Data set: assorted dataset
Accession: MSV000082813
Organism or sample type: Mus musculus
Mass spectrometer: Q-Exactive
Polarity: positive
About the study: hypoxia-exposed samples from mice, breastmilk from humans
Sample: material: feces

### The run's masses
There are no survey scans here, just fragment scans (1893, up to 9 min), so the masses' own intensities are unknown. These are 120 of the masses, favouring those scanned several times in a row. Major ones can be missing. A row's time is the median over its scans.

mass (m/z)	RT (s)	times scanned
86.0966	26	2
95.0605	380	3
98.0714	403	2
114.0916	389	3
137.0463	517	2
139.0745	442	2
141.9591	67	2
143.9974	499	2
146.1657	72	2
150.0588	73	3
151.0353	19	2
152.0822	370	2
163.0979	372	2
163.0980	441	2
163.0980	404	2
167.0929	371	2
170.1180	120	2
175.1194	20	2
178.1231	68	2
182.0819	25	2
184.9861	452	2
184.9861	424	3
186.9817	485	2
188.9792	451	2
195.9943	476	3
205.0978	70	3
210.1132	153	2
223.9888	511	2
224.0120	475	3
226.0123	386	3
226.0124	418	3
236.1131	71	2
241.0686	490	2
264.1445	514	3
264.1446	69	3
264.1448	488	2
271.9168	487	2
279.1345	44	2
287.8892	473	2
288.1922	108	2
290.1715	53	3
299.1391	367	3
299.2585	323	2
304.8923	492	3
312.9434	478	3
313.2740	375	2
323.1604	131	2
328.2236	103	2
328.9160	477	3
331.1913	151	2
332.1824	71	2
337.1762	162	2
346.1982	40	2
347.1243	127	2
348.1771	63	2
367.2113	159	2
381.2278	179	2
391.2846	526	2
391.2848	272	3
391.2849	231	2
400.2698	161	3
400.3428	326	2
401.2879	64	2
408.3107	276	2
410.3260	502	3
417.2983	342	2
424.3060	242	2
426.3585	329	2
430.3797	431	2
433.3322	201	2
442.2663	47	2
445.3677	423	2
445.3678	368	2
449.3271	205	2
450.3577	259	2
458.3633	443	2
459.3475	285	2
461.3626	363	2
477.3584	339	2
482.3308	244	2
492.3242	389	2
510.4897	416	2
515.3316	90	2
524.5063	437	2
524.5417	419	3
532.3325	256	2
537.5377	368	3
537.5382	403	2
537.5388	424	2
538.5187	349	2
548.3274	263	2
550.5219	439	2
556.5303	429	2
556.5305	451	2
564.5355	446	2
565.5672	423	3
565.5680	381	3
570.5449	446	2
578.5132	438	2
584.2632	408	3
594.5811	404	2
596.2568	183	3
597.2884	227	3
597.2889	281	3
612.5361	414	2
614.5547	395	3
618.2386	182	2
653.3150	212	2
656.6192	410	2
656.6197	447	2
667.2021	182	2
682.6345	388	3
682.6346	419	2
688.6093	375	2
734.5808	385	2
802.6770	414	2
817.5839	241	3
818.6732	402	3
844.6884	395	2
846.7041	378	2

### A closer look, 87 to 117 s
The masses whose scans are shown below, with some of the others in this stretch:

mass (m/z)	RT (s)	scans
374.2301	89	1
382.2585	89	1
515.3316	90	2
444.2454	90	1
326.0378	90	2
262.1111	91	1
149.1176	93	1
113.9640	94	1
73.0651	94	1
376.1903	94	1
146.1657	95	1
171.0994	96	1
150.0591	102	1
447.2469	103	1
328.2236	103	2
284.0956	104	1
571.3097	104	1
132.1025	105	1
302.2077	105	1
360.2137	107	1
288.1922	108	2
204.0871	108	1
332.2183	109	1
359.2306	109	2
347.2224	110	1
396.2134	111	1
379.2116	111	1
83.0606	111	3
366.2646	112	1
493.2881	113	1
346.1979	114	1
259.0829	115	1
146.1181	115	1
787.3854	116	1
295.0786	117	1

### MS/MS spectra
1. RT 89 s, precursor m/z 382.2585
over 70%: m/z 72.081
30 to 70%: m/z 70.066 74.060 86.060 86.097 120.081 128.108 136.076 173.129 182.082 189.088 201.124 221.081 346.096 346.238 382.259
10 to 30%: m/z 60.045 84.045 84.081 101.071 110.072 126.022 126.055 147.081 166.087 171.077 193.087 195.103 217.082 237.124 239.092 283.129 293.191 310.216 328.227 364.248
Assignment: Losses from the precursor: H2O to 364.248, 2 H2O to 346.238, 3 H2O to 328.227. Small ions: 173.129 C8H17N2O2+, 171.077 C7H11N2O3+, 136.076 C8H10NO+, 128.108 C7H14NO+, 126.055 C6H8NO2+, 120.081 C8H10N+, 110.072 C5H8N3+, 101.071 C4H9N2O+, 86.097 C5H12N+, 86.060 C4H8NO+, 84.081 C5H10N+, 84.045 C4H6NO+, 74.060 C3H8NO+, 72.081 C4H10N+, 70.066 C4H8N+, 60.045 C2H6NO+. Often a marker: 136.076 (tyrosine immonium), 120.081 (phenylalanine immonium), 110.072 (histidine immonium); isomers are possible.

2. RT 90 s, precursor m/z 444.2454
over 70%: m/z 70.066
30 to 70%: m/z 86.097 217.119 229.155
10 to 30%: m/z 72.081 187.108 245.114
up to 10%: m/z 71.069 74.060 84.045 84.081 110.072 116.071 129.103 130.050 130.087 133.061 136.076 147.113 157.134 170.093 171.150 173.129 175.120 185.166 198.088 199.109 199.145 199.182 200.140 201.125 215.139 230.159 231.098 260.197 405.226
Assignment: C19H34N5O7+; most likely C19H33N5O7 as [M+H]+. No structure assigned. A better scan would help confirm this. Confidence 0.84.
Peak formulas, by exact mass: 70.066 C4H8N+ | 72.081 C4H10N+ | 74.060 C3H8NO+ | 84.045 C4H6NO+ | 84.081 C5H10N+ | 86.097 C5H12N+ | 110.072 C5H8N3+ | 116.071 C5H10NO2+ | 129.103 C6H13N2O+ | 130.087 C6H12NO2+ | 133.061 C4H9N2O3+ | 136.076 C8H10NO+ | 147.113 C6H15N2O2+ | 157.134 C8H17N2O+ | 170.093 C7H12N3O2+ | 173.129 C8H17N2O2+ | 175.120 C6H15N4O2+ | 187.108 C8H15N2O3+ | 201.125 C9H17N2O3+ | 215.139 C10H19N2O3+ | 217.119 C9H17N2O4+ | 229.155 C11H21N2O3+ | 231.098 C9H15N2O5+ | 245.114 C10H17N2O5+ (loss of C9H17N3O2)

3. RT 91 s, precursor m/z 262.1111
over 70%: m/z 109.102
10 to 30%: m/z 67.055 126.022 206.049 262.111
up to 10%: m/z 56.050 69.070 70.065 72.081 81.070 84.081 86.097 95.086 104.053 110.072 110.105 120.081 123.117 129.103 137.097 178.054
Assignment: C11H20NO4S+; most likely C11H19NO4S as [M+H]+. No structure assigned. Confidence 0.70.
Peak formulas, by exact mass: 67.055 C5H7+ (loss of C6H13NO4S) | 69.070 C5H9+ (loss of C6H11NO4S) | 70.065 C4H8N+ (loss of C7H12O4S) | 81.070 C6H9+ (loss of C5H11NO4S) | 86.097 C5H12N+ (loss of C6H8O4S) | 104.053 C4H10NS+ (loss of C7H10O4) | 109.102 C8H13+ (loss of C3H7NO4S) | 126.022 C2H8NO3S+ (loss of C9H12O) | 178.054 C6H12NO3S+ (loss of C5H8O) | 206.049 C7H12NO4S+ (loss of C4H8) | 262.111 precursor

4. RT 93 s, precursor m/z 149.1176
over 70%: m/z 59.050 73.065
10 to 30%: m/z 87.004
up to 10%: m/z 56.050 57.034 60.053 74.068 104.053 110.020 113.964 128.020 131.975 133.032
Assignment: C7H17O3+; most likely C7H16O3 as [M+H]+. No structure assigned. Confidence 0.94. Likely class: Organooxygen compounds.
Ranked candidates for C7H16O3 [M+H]+: 13% 1-(1-methoxypropan-2-yloxy)propan-2-ol, COCC(C)OCC(C)O | 5% 2-(2-methoxypropoxy)propan-1-ol, COC(C)COC(C)CO | 82% other
Peak formulas, by exact mass: 59.050 C3H7O+ (loss of C4H10O2) | 73.065 C4H9O+ (loss of C3H8O2)

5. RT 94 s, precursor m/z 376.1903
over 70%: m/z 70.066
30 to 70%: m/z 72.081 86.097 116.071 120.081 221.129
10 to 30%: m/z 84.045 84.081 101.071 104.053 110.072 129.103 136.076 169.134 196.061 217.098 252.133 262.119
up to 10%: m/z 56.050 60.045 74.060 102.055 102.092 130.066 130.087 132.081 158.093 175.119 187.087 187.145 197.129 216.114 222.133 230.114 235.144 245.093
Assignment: Small ions: 169.134 C9H17N2O+, 136.076 C8H10NO+, 132.081 C9H10N+, 129.103 C6H13N2O+, 120.081 C8H10N+, 116.071 C5H10NO2+, 110.072 C5H8N3+, 102.092 C5H12NO+, 102.055 C4H8NO2+, 101.071 C4H9N2O+, 86.097 C5H12N+, 84.081 C5H10N+, 84.045 C4H6NO+, 74.060 C3H8NO+, 72.081 C4H10N+, 70.066 C4H8N+, 60.045 C2H6NO+, 56.050 C3H6N+. Often a marker: 136.076 (tyrosine immonium), 120.081 (phenylalanine immonium), 86.097 (leucine or isoleucine immonium); isomers are possible. Tentative formulas, best first: C16H30N3O5S+, score 0.49.

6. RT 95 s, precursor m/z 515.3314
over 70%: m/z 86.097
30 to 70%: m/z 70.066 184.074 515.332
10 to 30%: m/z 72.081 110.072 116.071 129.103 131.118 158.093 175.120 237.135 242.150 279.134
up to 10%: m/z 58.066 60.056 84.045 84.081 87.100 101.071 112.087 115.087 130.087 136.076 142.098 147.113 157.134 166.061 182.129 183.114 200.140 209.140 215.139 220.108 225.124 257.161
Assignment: Small ions: 158.093 C6H12N3O2+, 157.134 C8H17N2O+, 147.113 C6H15N2O2+, 142.098 C6H12N3O+, 136.076 C8H10NO+, 131.118 C6H15N2O+, 130.087 C6H12NO2+, 129.103 C6H13N2O+, 116.071 C5H10NO2+, 115.087 C5H11N2O+, 112.087 C5H10N3+, 110.072 C5H8N3+, 86.097 C5H12N+, 84.081 C5H10N+, 72.081 C4H10N+, 70.066 C4H8N+, 58.066 C3H8N+. Often a marker: 70.066 (proline immonium); isomers are possible.

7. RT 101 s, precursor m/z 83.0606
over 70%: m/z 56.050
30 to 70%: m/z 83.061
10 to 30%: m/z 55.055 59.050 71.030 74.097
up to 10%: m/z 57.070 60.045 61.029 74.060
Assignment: C4H7N2+; most likely C4H6N2 as [M+H]+. No structure assigned. Confidence 0.95.
Ranked candidates for C4H6N2 [M+H]+: 31% Fomepizole, Cc1cn[nH]c1 | 6% 4-methylimidazole, Cc1cnc[nH]1 | 63% other
Peak formulas, by exact mass: 56.050 C3H6N+ (loss of HCN) | 83.061 precursor

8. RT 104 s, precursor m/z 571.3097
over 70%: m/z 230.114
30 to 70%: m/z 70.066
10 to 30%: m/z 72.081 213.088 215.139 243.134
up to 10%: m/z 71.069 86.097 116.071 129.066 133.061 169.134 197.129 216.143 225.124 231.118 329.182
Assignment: Ion formula probably C25H43N6O9+. Another ion of the same compound would help confirm this. Confidence 0.60.
Peak formulas, by exact mass: 70.066 C4H8N+ | 72.081 C4H10N+ | 86.097 C5H12N+ | 133.061 C4H9N2O3+ | 197.129 C10H17N2O2+ | 213.088 C9H13N2O4+ | 215.139 C10H19N2O3+ | 230.114 C9H16N3O4+ | 243.134 C11H19N2O4+

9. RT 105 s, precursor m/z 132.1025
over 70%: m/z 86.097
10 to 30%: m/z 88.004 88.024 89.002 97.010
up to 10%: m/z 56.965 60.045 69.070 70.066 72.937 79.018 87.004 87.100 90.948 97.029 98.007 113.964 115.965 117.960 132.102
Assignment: C6H14NO2+; most likely C6H13NO2 as [M+H]+. No structure assigned. Confidence 0.96. Likely class: Carboxylic acids and derivatives.
Ranked candidates for C6H13NO2 [M+H]+: 13% Leucine, CC(C)CC(N)C(=O)O | 6% Isoleucine, CCC(C)C(N)C(=O)O | 4% Norleucine, CCCCC(N)C(=O)O | 77% other
Peak formulas, by exact mass: 69.070 C5H9+ (loss of CH5NO2) | 86.097 C5H12N+ (loss of CH2O2) | 132.102 precursor

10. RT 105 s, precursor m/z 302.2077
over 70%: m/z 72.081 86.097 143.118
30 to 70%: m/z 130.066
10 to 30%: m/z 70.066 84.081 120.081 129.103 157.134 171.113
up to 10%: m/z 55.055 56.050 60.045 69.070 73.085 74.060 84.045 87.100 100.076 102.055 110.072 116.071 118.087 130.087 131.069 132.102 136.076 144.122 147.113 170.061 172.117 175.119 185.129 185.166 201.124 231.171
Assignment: C14H28N3O4+; most likely C14H27N3O4 as [M+H]+. No structure assigned. Confidence 0.96.
Ranked candidates for C14H27N3O4 [M+H]+: 17% Ala-Val-Ile, CCC(C)C(NC(=O)C(NC(=O)C(C)N)C(C)C)C(=O)O | 12% Ala-Val-Leu, CC(C)CC(NC(=O)C(NC(=O)C(C)N)C(C)C)C(=O)O | 71% other
Peak formulas, by exact mass: 70.066 C4H8N+ | 72.081 C4H10N+ | 74.060 C3H8NO+ | 84.045 C4H6NO+ | 84.081 C5H10N+ | 86.097 C5H12N+ | 110.072 C5H8N3+ (loss of C9H20O4) | 120.081 C8H10N+ | 129.103 C6H13N2O+ (loss of C8H15NO3) | 130.066 C9H8N+ | 130.087 C6H12NO2+ (loss of C8H16N2O2) | 132.102 C6H14NO2+ (loss of C8H14N2O2) | 136.076 C8H10NO+ | 143.118 C7H15N2O+ (loss of C7H13NO3) | 147.113 C6H15N2O2+ (loss of C8H13NO2) | 157.134 C8H17N2O+ (loss of C6H11NO3) | 171.113 C8H15N2O2+ (loss of C6H13NO2) | 185.129 C9H17N2O2+ (loss of C5H11NO2) | 201.124 C9H17N2O3+ (loss of C5H11NO)

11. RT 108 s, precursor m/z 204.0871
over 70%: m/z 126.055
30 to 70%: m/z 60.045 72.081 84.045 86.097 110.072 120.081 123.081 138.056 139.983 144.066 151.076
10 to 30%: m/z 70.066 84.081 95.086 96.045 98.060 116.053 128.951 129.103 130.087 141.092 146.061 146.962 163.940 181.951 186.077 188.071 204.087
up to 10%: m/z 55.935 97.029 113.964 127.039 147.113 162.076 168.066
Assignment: Composition C8H14NO5+; not identified further. Confidence 0.99.
Ranked candidates: 7% N-acetylglucosamine, CC(=O)NC1C(O)OC(CO)C(O)C1O as [M+H-H2O]+ | 4% CC1=NC2C(O1)OC(CO)C(O)C2O as [M+H]+ | 4% N-Acetyl-D-Mannosamine, CC(=O)NC(C=O)C(O)C(O)C(O)CO as [M+H-H2O]+ | 85% other
Peak formulas, by exact mass: 60.045 C2H6NO+ (loss of C6H8O4) | 70.066 C4H8N+ (loss of C4H6O5) | 72.081 C4H10N+ (loss of C4H4O5) | 84.045 C4H6NO+ (loss of C4H8O4) | 84.081 C5H10N+ (loss of C3H4O5) | 86.097 C5H12N+ (loss of C3H2O5) | 95.086 C7H11+ (loss of CH3NO5) | 96.045 C5H6NO+ (loss of C3H8O4) | 97.029 C5H5O2+ (loss of C3H9NO3) | 98.060 C5H8NO+ (loss of C3H6O4) | 126.055 C6H8NO2+ (loss of C2H6O3) | 127.039 C6H7O3+ (loss of C2H7NO2) | 130.087 C6H12NO2+ (loss of C2H2O3) | 138.056 C7H8NO2+ | 144.066 C6H10NO3+ (loss of C2H4O2) | 162.076 C6H12NO4+ (loss of C2H2O) | 168.066 C8H10NO3+ (loss of 2 H2O) | 186.077 C8H12NO4+ (loss of H2O) | 204.087 precursor

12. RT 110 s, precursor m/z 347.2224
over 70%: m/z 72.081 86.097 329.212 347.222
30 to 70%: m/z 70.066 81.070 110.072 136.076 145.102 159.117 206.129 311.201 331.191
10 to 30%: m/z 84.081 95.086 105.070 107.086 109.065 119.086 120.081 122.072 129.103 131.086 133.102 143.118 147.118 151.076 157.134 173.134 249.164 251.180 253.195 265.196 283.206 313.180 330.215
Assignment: Losses from the precursor: H2O to 329.212, 2 H2O to 311.201, CH2O2 + H2O to 283.206. Small ions: 159.117 C12H15+, 157.134 C8H17N2O+, 145.102 C11H13+, 143.118 C7H15N2O+, 136.076 C8H10NO+, 133.102 C10H13+, 131.086 C10H11+, 129.103 C6H13N2O+, 122.072 C6H8N3+, 120.081 C8H10N+, 119.086 C9H11+, 110.072 C5H8N3+, 109.065 C7H9O+, 107.086 C8H11+, 105.070 C8H9+, 95.086 C7H11+, 86.097 C5H12N+, 84.081 C5H10N+, 81.070 C6H9+, 72.081 C4H10N+, 70.066 C4H8N+. Often a marker: 136.076 (tyrosine immonium), 120.081 (phenylalanine immonium), 110.072 (histidine immonium); isomers are possible.

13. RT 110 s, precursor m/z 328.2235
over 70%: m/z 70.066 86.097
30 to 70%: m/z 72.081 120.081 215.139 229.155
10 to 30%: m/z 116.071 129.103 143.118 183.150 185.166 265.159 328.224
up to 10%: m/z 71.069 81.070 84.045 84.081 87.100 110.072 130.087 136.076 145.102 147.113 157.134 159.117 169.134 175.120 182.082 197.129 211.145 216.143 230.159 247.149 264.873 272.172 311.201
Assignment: C16H30N3O4+; most likely C16H29N3O4 as [M+H]+. No structure assigned. Confidence 0.96.
Peak formulas, by exact mass: 70.066 C4H8N+ | 72.081 C4H10N+ | 81.070 C6H9+ | 84.045 C4H6NO+ | 84.081 C5H10N+ | 86.097 C5H12N+ | 110.072 C5H8N3+ | 116.071 C5H10NO2+ | 120.081 C8H10N+ | 129.103 C6H13N2O+ (loss of C10H17NO3) | 130.087 C6H12NO2+ (loss of C10H18N2O2) | 136.076 C8H10NO+ (loss of C8H20N2O3) | 143.118 C7H15N2O+ (loss of C9H15NO3) | 145.102 C11H13+ | 147.113 C6H15N2O2+ (loss of C10H15NO2) | 157.134 C8H17N2O+ (loss of C8H13NO3) | 159.117 C12H15+ | 169.134 C9H17N2O+ (loss of C7H13NO3) | 183.150 C10H19N2O+ (loss of C6H11NO3) | 185.166 C10H21N2O+ (loss of C6H9NO3) | 197.129 C10H17N2O2+ (loss of C6H13NO2) | 211.145 C11H19N2O2+ (loss of C5H11NO2) | 215.139 C10H19N2O3+ (loss of C6H11NO) | 229.155 C11H21N2O3+ (loss of C5H9NO) | 328.224 precursor

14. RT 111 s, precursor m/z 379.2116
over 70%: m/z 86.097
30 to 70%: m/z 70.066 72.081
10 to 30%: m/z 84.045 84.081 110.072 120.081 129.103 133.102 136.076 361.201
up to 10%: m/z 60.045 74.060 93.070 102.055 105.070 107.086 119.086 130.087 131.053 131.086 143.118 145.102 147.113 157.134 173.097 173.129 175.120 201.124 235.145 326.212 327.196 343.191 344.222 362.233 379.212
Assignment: Losses from the precursor: H2O to 361.201. Small ions: 157.134 C8H17N2O+, 147.113 C6H15N2O2+, 145.102 C11H13+, 143.118 C7H15N2O+, 136.076 C8H10NO+, 133.102 C10H13+, 131.086 C10H11+, 130.087 C6H12NO2+, 129.103 C6H13N2O+, 120.081 C8H10N+, 119.086 C9H11+, 110.072 C5H8N3+, 107.086 C8H11+, 105.070 C8H9+, 102.055 C4H8NO2+, 93.070 C7H9+, 86.097 C5H12N+, 84.081 C5H10N+, 84.045 C4H6NO+, 74.060 C3H8NO+, 72.081 C4H10N+, 70.066 C4H8N+, 60.045 C2H6NO+. Often a marker: 136.076 (tyrosine immonium), 120.081 (phenylalanine immonium), 110.072 (histidine immonium); isomers are possible. Tentative formulas, best first: C14H31N6O4S+, score 0.15.

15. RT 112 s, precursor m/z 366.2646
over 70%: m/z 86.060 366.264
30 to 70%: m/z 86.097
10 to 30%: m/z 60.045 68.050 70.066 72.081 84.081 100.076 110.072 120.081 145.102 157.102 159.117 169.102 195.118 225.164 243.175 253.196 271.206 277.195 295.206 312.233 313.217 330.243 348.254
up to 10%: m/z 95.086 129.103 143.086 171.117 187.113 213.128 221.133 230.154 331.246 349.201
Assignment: Composition C21H36NO4+; not identified further. Confidence 0.97.
Peak formulas, by exact mass: 60.045 C2H6NO+ | 68.050 C4H6N+ | 70.066 C4H8N+ | 72.081 C4H10N+ | 84.081 C5H10N+ | 86.060 C4H8NO+ | 86.097 C5H12N+ | 95.086 C7H11+ | 100.076 C5H10NO+ | 120.081 C8H10N+ | 143.086 C11H11+ | 145.102 C11H13+ | 157.102 C12H13+ | 159.117 C12H15+ | 169.102 C13H13+ | 171.117 C13H15+ | 187.113 C13H15O+ | 195.118 C15H15+ | 253.196 C19H25+ | 271.206 C19H27O+ | 277.195 C21H25+ | 295.206 C21H27O+ | 312.233 C21H30NO+ (loss of 3 H2O) | 313.217 C21H29O2+ (loss of 2 H2O + NH3) | 330.243 C21H32NO2+ (loss of 2 H2O) | 348.254 C21H34NO3+ (loss of H2O) | 366.264 precursor

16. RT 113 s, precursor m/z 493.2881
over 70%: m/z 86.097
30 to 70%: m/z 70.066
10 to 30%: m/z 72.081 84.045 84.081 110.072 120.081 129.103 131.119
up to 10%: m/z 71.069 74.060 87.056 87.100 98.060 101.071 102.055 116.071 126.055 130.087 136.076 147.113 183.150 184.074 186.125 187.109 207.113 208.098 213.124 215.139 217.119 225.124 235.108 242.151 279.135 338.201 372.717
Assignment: Small ions: 147.113 C6H15N2O2+, 136.076 C8H10NO+, 131.119 C6H15N2O+, 130.087 C6H12NO2+, 129.103 C6H13N2O+, 120.081 C8H10N+, 110.072 C5H8N3+, 102.055 C4H8NO2+, 101.071 C4H9N2O+, 86.097 C5H12N+, 84.081 C5H10N+, 84.045 C4H6NO+, 72.081 C4H10N+, 70.066 C4H8N+. Often a marker: 84.081 (lysine or pipecolate immonium), 70.066 (proline immonium); isomers are possible. Tentative formulas, best first: C21H41N4O9+, score 0.14.

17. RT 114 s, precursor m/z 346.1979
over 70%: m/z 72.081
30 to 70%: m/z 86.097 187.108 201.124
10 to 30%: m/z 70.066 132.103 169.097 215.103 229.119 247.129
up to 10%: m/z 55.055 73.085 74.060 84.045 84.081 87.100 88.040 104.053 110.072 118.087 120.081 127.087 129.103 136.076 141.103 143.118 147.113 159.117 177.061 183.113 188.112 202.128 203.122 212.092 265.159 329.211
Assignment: C15H28N3O6+; most likely C15H27N3O6 as [M+H]+. No structure assigned. Confidence 0.98.
Ranked candidates for C15H27N3O6 [M+H]+: 9% Val-Asp-Ile, CCC(C)C(NC(=O)C(CC(=O)O)NC(=O)C(N)C(C)C)C(=O)O | 7% Val-Asp-Leu, CC(C)CC(NC(=O)C(CC(=O)O)NC(=O)C(N)C(C)C)C(=O)O | 84% other
Peak formulas, by exact mass: 55.055 C4H7+ | 70.066 C4H8N+ | 72.081 C4H10N+ | 84.081 C5H10N+ | 86.097 C5H12N+ | 88.040 C3H6NO2+ | 110.072 C5H8N3+ | 118.087 C5H12NO2+ | 120.081 C8H10N+ | 129.103 C6H13N2O+ | 132.103 C6H14NO2+ | 136.076 C8H10NO+ | 143.118 C7H15N2O+ | 169.097 C8H13N2O2+ (loss of C7H15NO4) | 183.113 C9H15N2O2+ (loss of C6H13NO4) | 187.108 C8H15N2O3+ (loss of C7H13NO3) | 201.124 C9H17N2O3+ (loss of C6H11NO3) | 215.103 C9H15N2O4+ (loss of C6H13NO2) | 229.119 C10H17N2O4+ (loss of C5H11NO2) | 247.129 C10H19N2O5+ (loss of C5H9NO)

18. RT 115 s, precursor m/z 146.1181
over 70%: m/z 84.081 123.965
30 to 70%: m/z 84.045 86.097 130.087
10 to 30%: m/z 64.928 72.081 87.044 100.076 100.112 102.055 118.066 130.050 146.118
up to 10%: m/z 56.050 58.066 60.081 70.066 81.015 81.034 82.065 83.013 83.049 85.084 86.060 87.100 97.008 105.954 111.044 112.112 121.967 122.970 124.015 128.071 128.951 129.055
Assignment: Composition C7H16NO2+; not identified further. Confidence 1.00.
Peak formulas, by exact mass: 58.066 C3H8N+ (loss of C4H8O2) | 60.081 C3H10N+ (loss of C4H6O2) | 70.066 C4H8N+ (loss of C3H8O2) | 72.081 C4H10N+ (loss of C3H6O2) | 82.065 C5H8N+ | 83.049 C5H7O+ | 84.045 C4H6NO+ | 84.081 C5H10N+ (loss of C2H6O2) | 86.060 C4H8NO+ (loss of C3H8O) | 86.097 C5H12N+ (loss of C2H4O2) | 87.044 C4H7O2+ (loss of C3H9N) | 100.076 C5H10NO+ (loss of C2H6O) | 100.112 C6H14N+ (loss of CH2O2) | 102.055 C4H8NO2+ (loss of C3H8) | 130.087 C6H12NO2+ (loss of CH4) | 146.118 precursor

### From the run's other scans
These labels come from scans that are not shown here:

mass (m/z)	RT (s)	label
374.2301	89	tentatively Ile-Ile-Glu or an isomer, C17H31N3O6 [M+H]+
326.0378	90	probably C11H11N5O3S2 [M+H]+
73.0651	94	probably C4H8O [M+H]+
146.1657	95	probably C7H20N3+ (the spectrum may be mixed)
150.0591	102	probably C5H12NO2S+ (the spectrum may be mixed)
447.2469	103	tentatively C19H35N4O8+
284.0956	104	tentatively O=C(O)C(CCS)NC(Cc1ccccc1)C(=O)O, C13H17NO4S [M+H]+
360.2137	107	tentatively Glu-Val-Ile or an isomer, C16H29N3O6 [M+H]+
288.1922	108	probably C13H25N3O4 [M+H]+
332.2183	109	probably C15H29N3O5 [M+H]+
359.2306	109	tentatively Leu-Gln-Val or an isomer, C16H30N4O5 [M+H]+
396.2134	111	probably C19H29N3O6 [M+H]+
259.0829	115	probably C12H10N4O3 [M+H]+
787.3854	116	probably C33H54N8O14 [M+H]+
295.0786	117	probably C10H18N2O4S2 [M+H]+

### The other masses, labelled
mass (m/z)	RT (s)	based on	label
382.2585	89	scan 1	unassigned
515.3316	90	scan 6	unassigned
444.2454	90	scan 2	probably C19H33N5O7 [M+H]+
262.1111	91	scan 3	probably C11H19NO4S [M+H]+
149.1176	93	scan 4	probably C7H16O3 [M+H]+
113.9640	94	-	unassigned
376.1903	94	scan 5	unassigned
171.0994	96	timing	probably [M+Na]+ of the molecule that gives 149.1176 (C7H16O3)
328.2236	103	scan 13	probably C16H29N3O4 [M+H]+
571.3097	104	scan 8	tentatively C25H43N6O9+
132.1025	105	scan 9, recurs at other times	probably C6H13NO2 [M+H]+ (perhaps background, or a peak's tail)
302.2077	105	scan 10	probably C14H27N3O4 [M+H]+
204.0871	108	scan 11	C8H14NO5+
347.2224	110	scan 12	unassigned
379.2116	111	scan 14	unassigned
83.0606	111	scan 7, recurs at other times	probably C4H6N2 [M+H]+ (perhaps background, or a peak's tail)
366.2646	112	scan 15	C21H36NO4+
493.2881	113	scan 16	unassigned
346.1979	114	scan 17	probably C15H27N3O6 [M+H]+
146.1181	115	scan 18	C7H16NO2+

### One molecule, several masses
- At 93 s, 2 masses probably come from one molecule, C7H16O3: 149.1176 [M+H]+ and 171.0994 [M+Na]+.